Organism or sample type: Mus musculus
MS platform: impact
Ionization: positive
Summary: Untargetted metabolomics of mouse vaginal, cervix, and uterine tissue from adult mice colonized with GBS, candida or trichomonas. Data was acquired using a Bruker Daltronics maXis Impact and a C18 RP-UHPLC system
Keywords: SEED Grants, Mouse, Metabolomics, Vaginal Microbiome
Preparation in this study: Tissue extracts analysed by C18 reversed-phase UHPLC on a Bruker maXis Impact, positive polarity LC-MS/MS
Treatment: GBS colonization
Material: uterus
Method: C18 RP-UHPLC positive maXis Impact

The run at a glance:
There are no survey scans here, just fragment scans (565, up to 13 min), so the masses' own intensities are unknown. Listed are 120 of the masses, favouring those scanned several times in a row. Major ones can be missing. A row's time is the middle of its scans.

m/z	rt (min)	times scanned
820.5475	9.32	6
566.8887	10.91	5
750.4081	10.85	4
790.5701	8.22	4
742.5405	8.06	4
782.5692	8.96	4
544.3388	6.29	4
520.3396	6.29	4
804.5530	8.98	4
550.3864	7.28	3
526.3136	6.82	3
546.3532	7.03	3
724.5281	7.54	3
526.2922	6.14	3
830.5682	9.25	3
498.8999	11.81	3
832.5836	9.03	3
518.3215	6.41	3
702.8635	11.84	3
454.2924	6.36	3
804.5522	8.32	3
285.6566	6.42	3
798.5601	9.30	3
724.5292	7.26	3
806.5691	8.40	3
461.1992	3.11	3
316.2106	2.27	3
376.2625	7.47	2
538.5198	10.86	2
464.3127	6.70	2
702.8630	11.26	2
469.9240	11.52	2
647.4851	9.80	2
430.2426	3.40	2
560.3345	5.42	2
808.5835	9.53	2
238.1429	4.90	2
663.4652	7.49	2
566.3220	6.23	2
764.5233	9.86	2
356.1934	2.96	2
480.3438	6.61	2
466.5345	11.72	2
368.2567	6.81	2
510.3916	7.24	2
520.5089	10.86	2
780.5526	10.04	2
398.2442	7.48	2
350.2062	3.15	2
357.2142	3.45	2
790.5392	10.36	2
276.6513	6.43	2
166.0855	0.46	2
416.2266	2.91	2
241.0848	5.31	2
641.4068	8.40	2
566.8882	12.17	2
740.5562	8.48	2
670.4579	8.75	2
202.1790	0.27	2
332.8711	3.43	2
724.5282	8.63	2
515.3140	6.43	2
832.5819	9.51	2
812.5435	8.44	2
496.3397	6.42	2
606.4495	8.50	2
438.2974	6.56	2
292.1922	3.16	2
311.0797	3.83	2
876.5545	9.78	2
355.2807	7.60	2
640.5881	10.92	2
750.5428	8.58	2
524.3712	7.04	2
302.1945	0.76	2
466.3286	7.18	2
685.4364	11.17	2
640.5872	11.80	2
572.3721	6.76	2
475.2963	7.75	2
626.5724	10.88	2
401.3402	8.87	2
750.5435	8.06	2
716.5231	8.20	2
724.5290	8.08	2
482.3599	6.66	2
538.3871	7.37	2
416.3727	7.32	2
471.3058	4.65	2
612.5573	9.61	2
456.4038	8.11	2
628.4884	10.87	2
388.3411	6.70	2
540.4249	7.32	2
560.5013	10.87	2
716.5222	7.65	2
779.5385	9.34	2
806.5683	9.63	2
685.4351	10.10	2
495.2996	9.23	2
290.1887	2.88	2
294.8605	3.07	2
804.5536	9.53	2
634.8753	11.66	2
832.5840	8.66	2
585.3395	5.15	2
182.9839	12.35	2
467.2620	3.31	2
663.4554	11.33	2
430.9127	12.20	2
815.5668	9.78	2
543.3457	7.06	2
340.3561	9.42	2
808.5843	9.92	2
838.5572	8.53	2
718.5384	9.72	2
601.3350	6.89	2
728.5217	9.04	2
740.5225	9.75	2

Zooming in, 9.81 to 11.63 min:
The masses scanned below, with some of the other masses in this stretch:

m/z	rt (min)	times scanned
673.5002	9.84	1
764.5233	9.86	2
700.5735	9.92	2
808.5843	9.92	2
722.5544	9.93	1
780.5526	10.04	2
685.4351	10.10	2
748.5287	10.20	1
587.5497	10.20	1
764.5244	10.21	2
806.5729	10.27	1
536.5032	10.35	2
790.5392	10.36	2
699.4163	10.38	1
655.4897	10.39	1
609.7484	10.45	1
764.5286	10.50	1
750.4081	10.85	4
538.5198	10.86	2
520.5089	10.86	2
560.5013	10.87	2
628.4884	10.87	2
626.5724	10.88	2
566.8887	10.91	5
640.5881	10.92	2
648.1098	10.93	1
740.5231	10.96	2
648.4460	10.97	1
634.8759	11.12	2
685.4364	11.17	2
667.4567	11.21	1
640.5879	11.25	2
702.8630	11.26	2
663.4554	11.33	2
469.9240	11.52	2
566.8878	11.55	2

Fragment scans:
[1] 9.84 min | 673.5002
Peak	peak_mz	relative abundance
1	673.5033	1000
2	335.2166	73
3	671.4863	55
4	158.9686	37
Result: Tentative composition C39H70NaO7+.
Annotated peaks:
  335.2166 = C18H32NaO4+
  673.5033 = C39H70NaO7+ (precursor)

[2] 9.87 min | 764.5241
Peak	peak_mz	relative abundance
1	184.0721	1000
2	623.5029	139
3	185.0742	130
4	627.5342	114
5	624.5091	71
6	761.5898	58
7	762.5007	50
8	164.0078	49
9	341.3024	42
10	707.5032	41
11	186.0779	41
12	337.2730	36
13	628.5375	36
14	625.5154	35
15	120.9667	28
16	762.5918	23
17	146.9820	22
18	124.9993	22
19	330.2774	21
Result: Composition C43H75NO8P+; not identified further. Confidence 0.99. Likely class: Glycerophospholipids.
Annotated peaks:
  341.3024 = C21H41O3+
  623.5029 = C41H67O4+
  624.5091 = C37H71NO4P+
  627.5342 = C41H71O4+
  707.5032 = C41H72O7P+ (C2H3NO lost)

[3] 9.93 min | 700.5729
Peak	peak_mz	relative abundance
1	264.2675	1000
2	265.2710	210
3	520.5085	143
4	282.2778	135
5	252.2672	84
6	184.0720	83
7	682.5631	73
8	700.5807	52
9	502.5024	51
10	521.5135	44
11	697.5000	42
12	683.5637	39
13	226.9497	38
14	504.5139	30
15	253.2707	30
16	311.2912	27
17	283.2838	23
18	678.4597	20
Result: HexCer 18:1;O2/16:0, C40H77NO8, [M+H]+; hexosylceramide by its class-specific fragments.
Annotated peaks:
  252.2672 = C17H34N+
  264.2675 = C18H34N+
  282.2778 = C18H36NO+
  520.5085 = C34H66NO2+
  682.5631 = C40H76NO7+ (H2O lost)

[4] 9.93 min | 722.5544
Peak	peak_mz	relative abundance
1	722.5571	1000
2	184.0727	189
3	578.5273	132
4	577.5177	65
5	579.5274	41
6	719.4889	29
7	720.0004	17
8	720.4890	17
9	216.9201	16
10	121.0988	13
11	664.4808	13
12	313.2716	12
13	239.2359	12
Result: Comes out with scan 3, and together they fit one molecule, C40H77NO8, as [M+H]+ there and [M+Na]+ here. Going by this scan only: Candidate ion formulas, none certain: C40H77NNaO8+ 0.18.

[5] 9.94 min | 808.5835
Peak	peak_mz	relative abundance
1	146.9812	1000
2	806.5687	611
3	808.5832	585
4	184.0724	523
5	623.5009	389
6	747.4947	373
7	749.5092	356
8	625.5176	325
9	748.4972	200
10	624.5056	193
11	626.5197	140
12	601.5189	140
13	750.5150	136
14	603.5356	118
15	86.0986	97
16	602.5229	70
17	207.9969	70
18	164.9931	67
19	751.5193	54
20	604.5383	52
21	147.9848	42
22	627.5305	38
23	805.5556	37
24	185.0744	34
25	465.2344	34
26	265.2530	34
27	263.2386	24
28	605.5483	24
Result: Tentative composition C44H84NNaO8P+. Confidence 0.52. Likely class: Glycerophospholipids.
Annotated peaks:
  146.9812 = C2H5NaO4P+
  207.9969 = C3H8NNaO6P+
  749.5092 = C41H75NaO8P+ (C3H9N lost)
  808.5832 = C44H84NNaO8P+ (precursor)

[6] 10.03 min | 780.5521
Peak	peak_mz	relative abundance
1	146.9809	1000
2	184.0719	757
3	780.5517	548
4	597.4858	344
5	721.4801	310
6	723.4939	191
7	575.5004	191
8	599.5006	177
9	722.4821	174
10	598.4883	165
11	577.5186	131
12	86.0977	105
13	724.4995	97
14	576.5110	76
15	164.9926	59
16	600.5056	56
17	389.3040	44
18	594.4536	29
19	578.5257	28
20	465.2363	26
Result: Ion C42H80NNaO8P+, likely [M+Na]+ of C42H80NO8P; structure open. Confidence 0.73. Likely class: Glycerophospholipids.
Annotated peaks:
  146.9809 = C2H5NaO4P+
  164.9926 = C2H7NaO5P+
  721.4801 = C39H71NaO8P+ (C3H9N lost)
  722.4821 = C39H72NaO8P+•
  723.4939 = C39H73NaO8P+ (C3H7N lost)
  780.5517 = C42H80NNaO8P+ (precursor)

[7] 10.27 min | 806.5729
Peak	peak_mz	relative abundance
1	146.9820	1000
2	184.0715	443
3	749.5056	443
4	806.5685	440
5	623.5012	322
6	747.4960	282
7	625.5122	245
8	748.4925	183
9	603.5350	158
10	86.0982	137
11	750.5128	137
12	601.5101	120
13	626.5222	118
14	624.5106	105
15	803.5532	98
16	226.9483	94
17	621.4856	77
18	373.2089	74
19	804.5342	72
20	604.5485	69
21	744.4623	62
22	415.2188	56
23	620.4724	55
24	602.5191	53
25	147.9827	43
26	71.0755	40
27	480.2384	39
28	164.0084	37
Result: Tentative composition C46H81NO8P+. Confidence 0.63. Likely class: Glycerophospholipids.
Annotated peaks:
  603.5350 = C39H71O4+
  626.5222 = C37H73NO4P+
  747.4960 = C43H72O8P+ (C3H9N lost)
  748.4925 = C42H71NO8P+ (C4H10 lost)
  749.5056 = C43H74O8P+ (C3H7N lost)
  750.5128 = C43H75O8P+•
  806.5685 = C46H81NO8P+ (precursor)

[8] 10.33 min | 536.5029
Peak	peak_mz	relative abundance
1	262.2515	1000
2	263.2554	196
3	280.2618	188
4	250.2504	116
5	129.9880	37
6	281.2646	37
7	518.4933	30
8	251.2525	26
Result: A weak lead: Cer 34:2;O2, C34H65NO3, [M+H]+. Confidence 0.54.
Annotated peaks:
  262.2515 = C18H32N+
  280.2618 = C18H34NO+

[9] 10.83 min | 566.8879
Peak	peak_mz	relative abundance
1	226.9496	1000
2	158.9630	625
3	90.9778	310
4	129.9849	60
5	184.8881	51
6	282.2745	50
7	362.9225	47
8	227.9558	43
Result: Likely salt cluster ion. Confidence 0.80.

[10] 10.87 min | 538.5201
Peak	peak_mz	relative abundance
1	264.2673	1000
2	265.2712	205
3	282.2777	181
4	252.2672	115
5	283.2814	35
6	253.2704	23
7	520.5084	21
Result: Level 3: Cer 18:1;O2/16:0 | C34H67NO3 | [M+H]+. Double-bond positions are not determined.
Annotated peaks:
  252.2672 = C17H34N+
  264.2673 = C18H34N+
  282.2777 = C18H36NO+

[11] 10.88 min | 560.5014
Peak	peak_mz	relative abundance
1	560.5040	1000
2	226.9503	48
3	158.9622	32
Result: Elutes with scan 10, and the two masses fit one molecule, C34H67NO3, as [M+H]+ there and [M+Na]+ here. Going by this scan only: Likely inorganic or metal-containing ion. A better scan would help confirm this. Confidence 0.78.

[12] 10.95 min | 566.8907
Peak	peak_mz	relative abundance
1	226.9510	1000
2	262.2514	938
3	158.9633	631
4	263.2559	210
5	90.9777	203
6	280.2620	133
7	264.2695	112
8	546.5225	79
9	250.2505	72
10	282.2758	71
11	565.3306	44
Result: Likely salt cluster ion. A better scan would help confirm this. Confidence 0.73.

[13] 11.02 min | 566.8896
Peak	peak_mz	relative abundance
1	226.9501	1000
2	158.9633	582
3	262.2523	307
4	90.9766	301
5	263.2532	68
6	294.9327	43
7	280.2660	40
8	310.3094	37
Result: Likely salt cluster ion. Confidence 0.80.

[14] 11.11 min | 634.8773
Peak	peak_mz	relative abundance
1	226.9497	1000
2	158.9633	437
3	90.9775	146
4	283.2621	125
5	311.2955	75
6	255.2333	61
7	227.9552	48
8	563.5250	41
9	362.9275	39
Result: Likely salt cluster ion. Confidence 0.80.

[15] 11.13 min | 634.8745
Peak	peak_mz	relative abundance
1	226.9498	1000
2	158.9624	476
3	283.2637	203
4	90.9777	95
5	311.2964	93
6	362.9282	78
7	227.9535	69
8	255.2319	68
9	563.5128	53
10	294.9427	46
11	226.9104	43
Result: Likely salt cluster ion. Confidence 0.80.

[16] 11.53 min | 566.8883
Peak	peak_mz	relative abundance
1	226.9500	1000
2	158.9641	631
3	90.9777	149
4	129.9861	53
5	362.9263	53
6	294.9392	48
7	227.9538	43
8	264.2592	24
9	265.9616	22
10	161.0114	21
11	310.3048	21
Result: Likely salt cluster ion. Confidence 0.80.

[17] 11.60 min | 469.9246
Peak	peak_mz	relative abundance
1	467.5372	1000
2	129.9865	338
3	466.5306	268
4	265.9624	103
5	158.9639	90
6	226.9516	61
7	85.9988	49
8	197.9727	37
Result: Likely inorganic or metal-containing ion. Confidence 0.80.

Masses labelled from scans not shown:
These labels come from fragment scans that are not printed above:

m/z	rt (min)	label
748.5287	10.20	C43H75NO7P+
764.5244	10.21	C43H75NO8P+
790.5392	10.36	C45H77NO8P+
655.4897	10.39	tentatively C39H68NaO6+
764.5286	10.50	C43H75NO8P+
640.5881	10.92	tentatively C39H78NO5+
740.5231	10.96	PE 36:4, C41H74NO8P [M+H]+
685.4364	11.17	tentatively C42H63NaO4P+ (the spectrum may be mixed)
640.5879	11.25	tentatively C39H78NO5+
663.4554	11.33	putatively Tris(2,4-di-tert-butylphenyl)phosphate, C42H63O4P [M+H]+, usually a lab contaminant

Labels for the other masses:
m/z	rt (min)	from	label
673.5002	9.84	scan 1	tentatively C39H70NaO7+
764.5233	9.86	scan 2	C43H75NO8P+
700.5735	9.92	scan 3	HexCer 18:1;O2/16:0, C40H77NO8 [M+H]+
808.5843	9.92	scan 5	tentatively C44H84NNaO8P+
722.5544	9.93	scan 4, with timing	probably [M+Na]+ of the molecule that gives 700.5735 (HexCer 18:1;O2/16:0)
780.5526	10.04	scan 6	probably C42H80NO8P [M+Na]+
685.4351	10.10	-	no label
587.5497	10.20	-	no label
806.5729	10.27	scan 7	tentatively C46H81NO8P+
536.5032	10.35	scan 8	tentatively Cer 34:2;O2, C34H65NO3 [M+H]+
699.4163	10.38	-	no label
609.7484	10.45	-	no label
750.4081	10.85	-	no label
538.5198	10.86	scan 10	Cer 18:1;O2/16:0, C34H67NO3 [M+H]+
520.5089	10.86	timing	probably [M+H-H2O]+ of the molecule that gives 538.5198 (Cer 18:1;O2/16:0)
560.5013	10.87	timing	probably [M+Na]+ of the molecule that gives 538.5198 (Cer 18:1;O2/16:0)
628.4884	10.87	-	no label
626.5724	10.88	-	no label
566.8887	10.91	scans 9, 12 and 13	probably a salt cluster ion
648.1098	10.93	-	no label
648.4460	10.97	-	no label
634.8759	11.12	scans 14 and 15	probably a salt cluster ion
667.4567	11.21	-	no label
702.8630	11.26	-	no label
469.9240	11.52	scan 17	probably an inorganic or metal-containing ion
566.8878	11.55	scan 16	probably a salt cluster ion

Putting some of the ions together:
- At 9.92 min, 2 masses probably come from one molecule, HexCer 18:1;O2/16:0 (C40H77NO8): 700.5735 [M+H]+ and 722.5544 [M+Na]+.
- At 10.86 min, 3 masses probably come from one molecule, Cer 18:1;O2/16:0 (C34H67NO3): 538.5198 [M+H]+, 560.5013 [M+Na]+ and 520.5089 [M+H-H2O]+.